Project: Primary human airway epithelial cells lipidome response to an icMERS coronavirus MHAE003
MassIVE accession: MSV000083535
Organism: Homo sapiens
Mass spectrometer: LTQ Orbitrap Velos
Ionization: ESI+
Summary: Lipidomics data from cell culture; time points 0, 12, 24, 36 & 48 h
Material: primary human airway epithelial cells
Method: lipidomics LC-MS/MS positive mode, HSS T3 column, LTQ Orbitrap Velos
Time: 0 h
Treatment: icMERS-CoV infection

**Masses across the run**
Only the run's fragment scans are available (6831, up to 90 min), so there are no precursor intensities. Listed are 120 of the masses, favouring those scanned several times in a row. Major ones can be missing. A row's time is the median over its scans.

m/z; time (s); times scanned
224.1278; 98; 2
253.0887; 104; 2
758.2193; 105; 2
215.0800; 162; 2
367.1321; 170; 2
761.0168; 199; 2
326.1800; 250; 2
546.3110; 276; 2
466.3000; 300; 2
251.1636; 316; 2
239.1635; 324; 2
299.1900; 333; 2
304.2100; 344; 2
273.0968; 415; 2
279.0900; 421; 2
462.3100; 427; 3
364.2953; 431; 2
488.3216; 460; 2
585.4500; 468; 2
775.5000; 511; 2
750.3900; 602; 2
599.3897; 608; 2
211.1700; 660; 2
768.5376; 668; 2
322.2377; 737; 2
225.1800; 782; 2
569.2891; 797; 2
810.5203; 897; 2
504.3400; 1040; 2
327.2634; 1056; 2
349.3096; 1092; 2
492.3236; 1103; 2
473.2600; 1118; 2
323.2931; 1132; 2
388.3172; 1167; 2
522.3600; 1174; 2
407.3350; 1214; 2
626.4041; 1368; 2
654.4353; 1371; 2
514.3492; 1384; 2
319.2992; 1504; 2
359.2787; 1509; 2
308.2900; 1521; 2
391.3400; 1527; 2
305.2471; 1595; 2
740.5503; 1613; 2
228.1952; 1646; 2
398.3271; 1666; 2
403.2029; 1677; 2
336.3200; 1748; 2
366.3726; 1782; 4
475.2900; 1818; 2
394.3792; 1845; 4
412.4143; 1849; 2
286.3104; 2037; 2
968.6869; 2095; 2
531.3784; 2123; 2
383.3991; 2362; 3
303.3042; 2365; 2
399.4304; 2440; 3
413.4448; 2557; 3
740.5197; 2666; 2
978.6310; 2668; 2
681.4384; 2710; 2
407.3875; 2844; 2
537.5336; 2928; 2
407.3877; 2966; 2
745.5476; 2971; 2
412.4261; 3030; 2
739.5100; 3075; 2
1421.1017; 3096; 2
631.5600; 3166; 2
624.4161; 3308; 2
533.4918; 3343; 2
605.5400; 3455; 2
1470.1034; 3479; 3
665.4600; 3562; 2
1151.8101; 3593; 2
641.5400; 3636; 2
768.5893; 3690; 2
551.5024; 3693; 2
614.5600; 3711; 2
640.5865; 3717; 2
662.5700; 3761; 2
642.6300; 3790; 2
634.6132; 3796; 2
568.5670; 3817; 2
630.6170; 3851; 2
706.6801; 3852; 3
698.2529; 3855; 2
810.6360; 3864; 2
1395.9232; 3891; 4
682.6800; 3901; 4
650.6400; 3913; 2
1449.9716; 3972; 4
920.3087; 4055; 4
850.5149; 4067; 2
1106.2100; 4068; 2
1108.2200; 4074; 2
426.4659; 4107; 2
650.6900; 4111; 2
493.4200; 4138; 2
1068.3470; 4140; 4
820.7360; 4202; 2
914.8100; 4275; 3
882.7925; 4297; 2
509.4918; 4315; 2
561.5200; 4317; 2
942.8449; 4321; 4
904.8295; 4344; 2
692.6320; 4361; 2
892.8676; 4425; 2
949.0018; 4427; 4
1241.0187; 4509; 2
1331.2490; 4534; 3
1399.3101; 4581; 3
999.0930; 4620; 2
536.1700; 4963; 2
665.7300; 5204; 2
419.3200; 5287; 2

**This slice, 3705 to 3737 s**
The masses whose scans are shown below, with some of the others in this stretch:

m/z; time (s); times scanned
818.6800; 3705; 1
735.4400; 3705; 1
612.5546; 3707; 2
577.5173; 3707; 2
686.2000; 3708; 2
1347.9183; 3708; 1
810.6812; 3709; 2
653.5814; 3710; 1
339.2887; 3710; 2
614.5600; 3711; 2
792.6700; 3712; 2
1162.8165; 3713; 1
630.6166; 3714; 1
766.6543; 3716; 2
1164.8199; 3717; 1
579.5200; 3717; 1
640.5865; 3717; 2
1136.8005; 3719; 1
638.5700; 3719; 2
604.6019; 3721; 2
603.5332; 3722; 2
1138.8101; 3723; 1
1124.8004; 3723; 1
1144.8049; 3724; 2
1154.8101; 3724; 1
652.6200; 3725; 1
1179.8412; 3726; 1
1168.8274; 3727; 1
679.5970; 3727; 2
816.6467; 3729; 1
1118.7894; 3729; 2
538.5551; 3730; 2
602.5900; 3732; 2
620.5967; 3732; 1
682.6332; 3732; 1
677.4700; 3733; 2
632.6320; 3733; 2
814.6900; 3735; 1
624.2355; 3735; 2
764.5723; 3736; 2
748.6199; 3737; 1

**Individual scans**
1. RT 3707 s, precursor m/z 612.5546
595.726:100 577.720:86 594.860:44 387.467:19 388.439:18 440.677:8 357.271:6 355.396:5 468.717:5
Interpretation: The ion is C37H74NO5+. A better scan would help confirm this. Much of the strong signal is not assigned to this ion.

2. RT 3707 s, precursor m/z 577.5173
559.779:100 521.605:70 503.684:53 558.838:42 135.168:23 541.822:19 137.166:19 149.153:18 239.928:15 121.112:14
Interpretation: Likely inorganic or metal-containing ion. Estimated probability 0.65.

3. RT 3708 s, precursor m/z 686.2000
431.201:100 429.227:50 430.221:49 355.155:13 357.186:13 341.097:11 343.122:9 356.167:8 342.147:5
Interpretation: Likely siloxane background ion. A better scan would help confirm this. Estimated probability 0.93.

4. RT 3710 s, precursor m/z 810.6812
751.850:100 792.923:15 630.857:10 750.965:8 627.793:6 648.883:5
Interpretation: Best ion formula, uncertain: C48H92NO8+. Another ion of the same compound would help confirm this. Much of the strong signal is not assigned to this ion.

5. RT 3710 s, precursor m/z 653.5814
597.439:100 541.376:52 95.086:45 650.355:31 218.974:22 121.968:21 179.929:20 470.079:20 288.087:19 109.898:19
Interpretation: The ion is C39H77N2O5+. Another ion of the same compound would help confirm this.

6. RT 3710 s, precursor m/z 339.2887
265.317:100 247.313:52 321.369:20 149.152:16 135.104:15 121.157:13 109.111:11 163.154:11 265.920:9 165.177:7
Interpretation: The ion is C21H39O3+. A better scan would help confirm this. Much of the strong signal is not assigned to this ion.

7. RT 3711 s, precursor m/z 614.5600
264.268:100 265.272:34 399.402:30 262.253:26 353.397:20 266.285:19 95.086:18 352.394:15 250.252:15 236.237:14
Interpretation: By mass alone: 95.086 C7H11+. No formula scored well. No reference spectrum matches.

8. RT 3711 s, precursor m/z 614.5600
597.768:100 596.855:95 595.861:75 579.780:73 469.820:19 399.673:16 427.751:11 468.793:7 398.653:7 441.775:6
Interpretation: Likely inorganic or metal-containing ion. Estimated probability 0.65.

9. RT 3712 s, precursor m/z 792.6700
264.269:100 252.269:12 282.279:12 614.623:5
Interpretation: Likely the lipid HexCer 42:2;O2 (C48H91NO8, [M+H-H2O]+). Estimated probability 0.82.
Annotated peaks: m/z 252.269 C17H34N+ | m/z 264.269 C18H34N+ | m/z 282.279 C18H36NO+ | m/z 614.623 C42H80NO+

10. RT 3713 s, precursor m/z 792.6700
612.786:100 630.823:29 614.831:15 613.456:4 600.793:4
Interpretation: The ion is C48H90NO7+. A better scan would help confirm this. Much of the strong signal is not assigned to this ion.

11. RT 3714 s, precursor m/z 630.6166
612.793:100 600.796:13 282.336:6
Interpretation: The ion is C42H80NO2+. A better scan would help confirm this. Much of the strong signal is not assigned to this ion.

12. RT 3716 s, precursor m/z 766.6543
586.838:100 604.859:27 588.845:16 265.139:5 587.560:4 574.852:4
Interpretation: The ion is C46H88NO7+. A better scan would help confirm this. Much of the strong signal is not assigned to this ion.

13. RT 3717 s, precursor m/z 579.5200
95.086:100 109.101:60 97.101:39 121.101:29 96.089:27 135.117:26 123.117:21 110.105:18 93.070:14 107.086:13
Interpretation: By mass alone: 135.117 C10H15+, 123.117 C9H15+, 121.101 C9H13+, 109.101 C8H13+, 107.086 C8H11+, 97.101 C7H13+, 95.086 C7H11+, 93.070 C7H9+. No formula scored well. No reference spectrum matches.

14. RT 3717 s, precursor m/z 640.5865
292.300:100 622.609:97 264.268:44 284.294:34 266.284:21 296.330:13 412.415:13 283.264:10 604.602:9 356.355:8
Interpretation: A weak lead: Cer 39:1;O4, C39H77NO5, [M+H]+. Estimated probability 0.67.
Annotated peaks: m/z 264.268 C18H34N+ | m/z 266.284 C18H36N+ | m/z 283.264 C18H35O2+ | m/z 284.294 C18H38NO+ | m/z 292.300 C20H38N+ | m/z 296.330 C20H42N+ | m/z 412.415 C26H54NO2+

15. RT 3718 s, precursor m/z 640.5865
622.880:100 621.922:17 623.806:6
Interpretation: Best ion formula, uncertain: C39H78NO5+. Much of the strong signal is not assigned to this ion.

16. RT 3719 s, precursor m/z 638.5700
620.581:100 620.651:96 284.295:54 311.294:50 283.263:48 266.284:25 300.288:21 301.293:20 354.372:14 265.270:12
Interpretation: Best ion formula, uncertain: C39H76NO5+. Estimated probability 0.81.
Annotated peaks: m/z 266.284 C18H36N+ | m/z 283.263 C18H35O2+ | m/z 284.295 C18H38NO+ | m/z 300.288 C18H38NO2+ | m/z 311.294 C20H39O2+ | m/z 354.372 C23H48NO+

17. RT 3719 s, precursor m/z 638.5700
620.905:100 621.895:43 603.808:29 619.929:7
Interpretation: Best ion formula, uncertain: C39H76NO5+. Much of the strong signal is not assigned to this ion.

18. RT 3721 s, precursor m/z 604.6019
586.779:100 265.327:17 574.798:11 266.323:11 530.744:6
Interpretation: The ion is C40H78NO2+. A better scan would help confirm this.

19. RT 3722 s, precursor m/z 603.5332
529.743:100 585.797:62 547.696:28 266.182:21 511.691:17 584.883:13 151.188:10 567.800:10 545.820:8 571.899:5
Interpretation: The ion is C39H71O4+. A better scan would help confirm this.

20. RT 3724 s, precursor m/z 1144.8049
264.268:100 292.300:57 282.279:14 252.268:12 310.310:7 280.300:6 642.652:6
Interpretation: Best ion formula, uncertain: C62H114NO17+. Estimated probability 0.76.
Annotated peaks: m/z 252.268 C17H34N+ | m/z 264.268 C18H34N+ | m/z 280.300 C19H38N+ | m/z 282.279 C18H36NO+ | m/z 292.300 C20H38N+ | m/z 310.310 C20H40NO+ | m/z 642.652 C44H84NO+

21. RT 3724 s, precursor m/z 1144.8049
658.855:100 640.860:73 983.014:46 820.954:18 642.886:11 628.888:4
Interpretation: Best ion formula, uncertain: C62H114NO17+. A better scan would help confirm this.

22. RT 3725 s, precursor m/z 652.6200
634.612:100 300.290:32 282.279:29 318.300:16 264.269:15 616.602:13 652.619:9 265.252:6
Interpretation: A weak lead: Cer 41:1;O3, C41H81NO4, [M+H]+. Estimated probability 0.54.
Annotated peaks: m/z 264.269 C18H34N+ | m/z 265.252 C18H33O+ | m/z 282.279 C18H36NO+ | m/z 300.290 C18H38NO2+ | m/z 318.300 C18H40NO3+ | m/z 616.602 C41H78NO2+ (loss of 2 H2O) | m/z 634.612 C41H80NO3+ (loss of H2O) | m/z 652.619 C41H82NO4+ precursor

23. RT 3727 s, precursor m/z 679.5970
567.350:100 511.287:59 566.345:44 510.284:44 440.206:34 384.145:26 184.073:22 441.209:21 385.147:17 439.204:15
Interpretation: Best ion formula, uncertain: C41H79N2O5+. Another ion of the same compound would help confirm this. Much of the strong signal is not assigned to this ion.

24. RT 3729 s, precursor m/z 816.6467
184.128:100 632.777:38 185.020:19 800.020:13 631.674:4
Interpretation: Best ion formula, uncertain: C46H91NO8P+. Much of the strong signal is not assigned to this ion.

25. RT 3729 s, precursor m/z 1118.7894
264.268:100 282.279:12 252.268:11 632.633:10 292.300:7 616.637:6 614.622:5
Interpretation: Tentatively CCCCCCCCCCCCCC=CC(O)C(COC1OC(CO)C(OC2OC(CO)C(OC3OC(CO)C(O)C(O)C3O)C(O)C2O)C(O)C1O)NC(=O)CCCCCCCCCCCCCCCCCCCCCCC or a related isomer (C60H113NO18, [M+H-H2O]+). Estimated probability 0.53.
Chance of each structure for C60H113NO18 [M+H-H2O]+: 0.25 CCCCCCCCCCCCCC=CC(O)C(COC1OC(CO)C(OC2OC(CO)C(OC3OC(CO)C(O)C(O)C3O)C(O)C2O)C(O)C1O)NC(=O)CCCCCCCCCCCCCCCCCCCCCCC | 0.07 CCCCCCCCCCCCCC=CC(O)C(COC1OC(CO)C(O)C(OC2OC(CO)C(O)C(O)C2O)C1OC1OC(CO)C(O)C(O)C1O)NC(=O)CCCCCCCCCCCCCCCCCCCCCCC | 0.06 CCCCCCCCCCCCCC=CC(O)C(COC1OC(COC2OC(CO)C(OC3OC(CO)C(O)C(O)C3O)C(O)C2O)C(O)C(O)C1O)NC(=O)CCCCCCCCCCCCCCCCCCCCCCC | 0.06 iGb3Cer d18:1/24:0, CCCCCCCCCCCCCC=CC(O)C(COC1OC(CO)C(OC2OC(CO)C(O)C(OC3OC(CO)C(O)C(O)C3O)C2O)C(O)C1O)NC(=O)CCCCCCCCCCCCCCCCCCCCCCC | 0.56 not listed
Annotated peaks: m/z 252.268 C17H34N+ | m/z 264.268 C18H34N+ | m/z 282.279 C18H36NO+ | m/z 292.300 C20H38N+ | m/z 616.637 C42H82NO+ | m/z 632.633 C42H82NO2+

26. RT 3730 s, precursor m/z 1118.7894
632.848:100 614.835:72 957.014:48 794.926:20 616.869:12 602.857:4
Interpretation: The ion is C60H112NO17+. A better scan would help confirm this. Much of the strong signal is not assigned to this ion.

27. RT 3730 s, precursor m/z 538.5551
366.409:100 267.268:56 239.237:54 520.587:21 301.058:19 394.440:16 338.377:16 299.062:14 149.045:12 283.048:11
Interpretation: Likely formula C35H71NO2 ([M+H]+, ion C35H72NO2+). Estimated probability 0.75.
Annotated peaks: m/z 239.237 C16H31O+ | m/z 267.268 C18H35O+ | m/z 338.377 C23H48N+ | m/z 366.409 C25H52N+ | m/z 394.440 C27H56N+

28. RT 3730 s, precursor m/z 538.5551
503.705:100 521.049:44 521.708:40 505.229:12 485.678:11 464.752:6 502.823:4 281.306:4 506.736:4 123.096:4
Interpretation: Best ion formula, uncertain: C35H72NO2+. A better scan would help confirm this.

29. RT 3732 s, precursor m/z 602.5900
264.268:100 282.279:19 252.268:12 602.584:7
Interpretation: Likely inorganic or metal-containing ion. A better scan would help confirm this. Estimated probability 0.78.

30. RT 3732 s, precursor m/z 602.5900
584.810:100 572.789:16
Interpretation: Likely inorganic or metal-containing ion. A better scan would help confirm this. Estimated probability 0.78.

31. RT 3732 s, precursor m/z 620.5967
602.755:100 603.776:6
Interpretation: Likely inorganic or metal-containing ion. Estimated probability 0.65.

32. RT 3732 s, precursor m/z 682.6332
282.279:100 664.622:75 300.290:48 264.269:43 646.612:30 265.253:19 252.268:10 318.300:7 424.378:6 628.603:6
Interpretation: A weak lead: Cer 42:1;O4, C42H83NO5, [M+H]+. Estimated probability 0.55.
Annotated peaks: m/z 252.268 C17H34N+ | m/z 264.269 C18H34N+ | m/z 265.253 C18H33O+ | m/z 282.279 C18H36NO+ | m/z 300.290 C18H38NO2+ | m/z 318.300 C18H40NO3+ | m/z 424.378 C26H50NO3+ | m/z 628.603 C42H78NO2+ (loss of 3 H2O) | m/z 646.612 C42H80NO3+ (loss of 2 H2O) | m/z 664.622 C42H82NO4+ (loss of H2O)

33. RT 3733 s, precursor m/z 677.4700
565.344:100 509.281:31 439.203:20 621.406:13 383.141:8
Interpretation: Best ion formula, uncertain: C43H66O4P+. Estimated probability 0.52.
Annotated peaks: m/z 383.141 C22H24O4P+ | m/z 439.203 C26H32O4P+ | m/z 509.281 C31H42O4P+ | m/z 565.344 C35H50O4P+ | m/z 621.406 C39H58O4P+ (loss of C4H8)

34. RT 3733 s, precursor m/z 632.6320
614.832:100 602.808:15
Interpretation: The ion is C42H82NO2+. A better scan would help confirm this. Much of the strong signal is not assigned to this ion.

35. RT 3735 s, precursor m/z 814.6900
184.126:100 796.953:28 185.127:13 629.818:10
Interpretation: Best ion formula, uncertain: C51H92NO6+.

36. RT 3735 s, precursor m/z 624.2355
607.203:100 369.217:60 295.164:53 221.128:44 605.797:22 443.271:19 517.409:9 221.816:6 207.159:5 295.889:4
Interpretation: Likely siloxane background ion. A better scan would help confirm this. Estimated probability 0.93.

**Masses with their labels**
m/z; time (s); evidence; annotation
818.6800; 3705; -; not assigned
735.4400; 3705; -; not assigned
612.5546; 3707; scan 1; probably C37H74NO5+ (the spectrum may be mixed)
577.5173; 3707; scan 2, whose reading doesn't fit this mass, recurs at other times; not assigned (perhaps background, or a peak's tail)
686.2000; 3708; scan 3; probably a siloxane background ion
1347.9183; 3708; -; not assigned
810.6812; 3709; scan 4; tentatively C48H92NO8+ (the spectrum may be mixed)
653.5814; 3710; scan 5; probably C39H77N2O5+
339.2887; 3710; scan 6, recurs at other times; probably C21H39O3+ (the spectrum may be mixed) (perhaps background, or a peak's tail)
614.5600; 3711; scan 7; not assigned
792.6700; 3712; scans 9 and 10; likely HexCer 42:2;O2, C48H91NO8 [M+H-H2O]+
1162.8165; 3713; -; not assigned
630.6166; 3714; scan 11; probably C42H80NO2+ (the spectrum may be mixed)
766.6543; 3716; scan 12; probably C46H88NO7+ (the spectrum may be mixed)
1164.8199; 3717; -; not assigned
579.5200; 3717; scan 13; not assigned
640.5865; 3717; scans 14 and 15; tentatively Cer 39:1;O4, C39H77NO5 [M+H]+
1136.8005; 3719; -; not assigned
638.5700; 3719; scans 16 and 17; tentatively C39H76NO5+
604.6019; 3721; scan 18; probably C40H78NO2+
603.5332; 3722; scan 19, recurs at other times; probably C39H71O4+ (perhaps background, or a peak's tail)
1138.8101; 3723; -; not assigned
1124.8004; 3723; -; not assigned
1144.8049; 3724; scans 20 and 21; tentatively C62H114NO17+
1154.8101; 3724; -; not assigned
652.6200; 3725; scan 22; tentatively Cer 41:1;O3, C41H81NO4 [M+H]+
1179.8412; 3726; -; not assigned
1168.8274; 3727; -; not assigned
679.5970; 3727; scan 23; tentatively C41H79N2O5+ (the spectrum may be mixed)
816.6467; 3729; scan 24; tentatively C46H91NO8P+ (the spectrum may be mixed)
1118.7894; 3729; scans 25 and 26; tentatively CCCCCCCCCCCCCC=CC(O)C(COC1OC(CO)C(OC2OC(CO)C(OC3OC(CO)C(O)C(O)C3O)C(O)C2O)C(O)C1O)NC(=O)CCCCCCCCCCCCCCCCCCCCCCC or an isomer, C60H113NO18 [M+H-H2O]+
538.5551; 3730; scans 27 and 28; probably C35H71NO2 [M+H]+
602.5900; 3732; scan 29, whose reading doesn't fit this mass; not assigned
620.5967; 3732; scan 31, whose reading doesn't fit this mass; not assigned
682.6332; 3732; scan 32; tentatively Cer 42:1;O4, C42H83NO5 [M+H]+
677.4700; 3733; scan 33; tentatively C43H66O4P+
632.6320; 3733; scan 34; probably C42H82NO2+ (the spectrum may be mixed)
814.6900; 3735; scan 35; tentatively C51H92NO6+
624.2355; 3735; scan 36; probably a siloxane background ion
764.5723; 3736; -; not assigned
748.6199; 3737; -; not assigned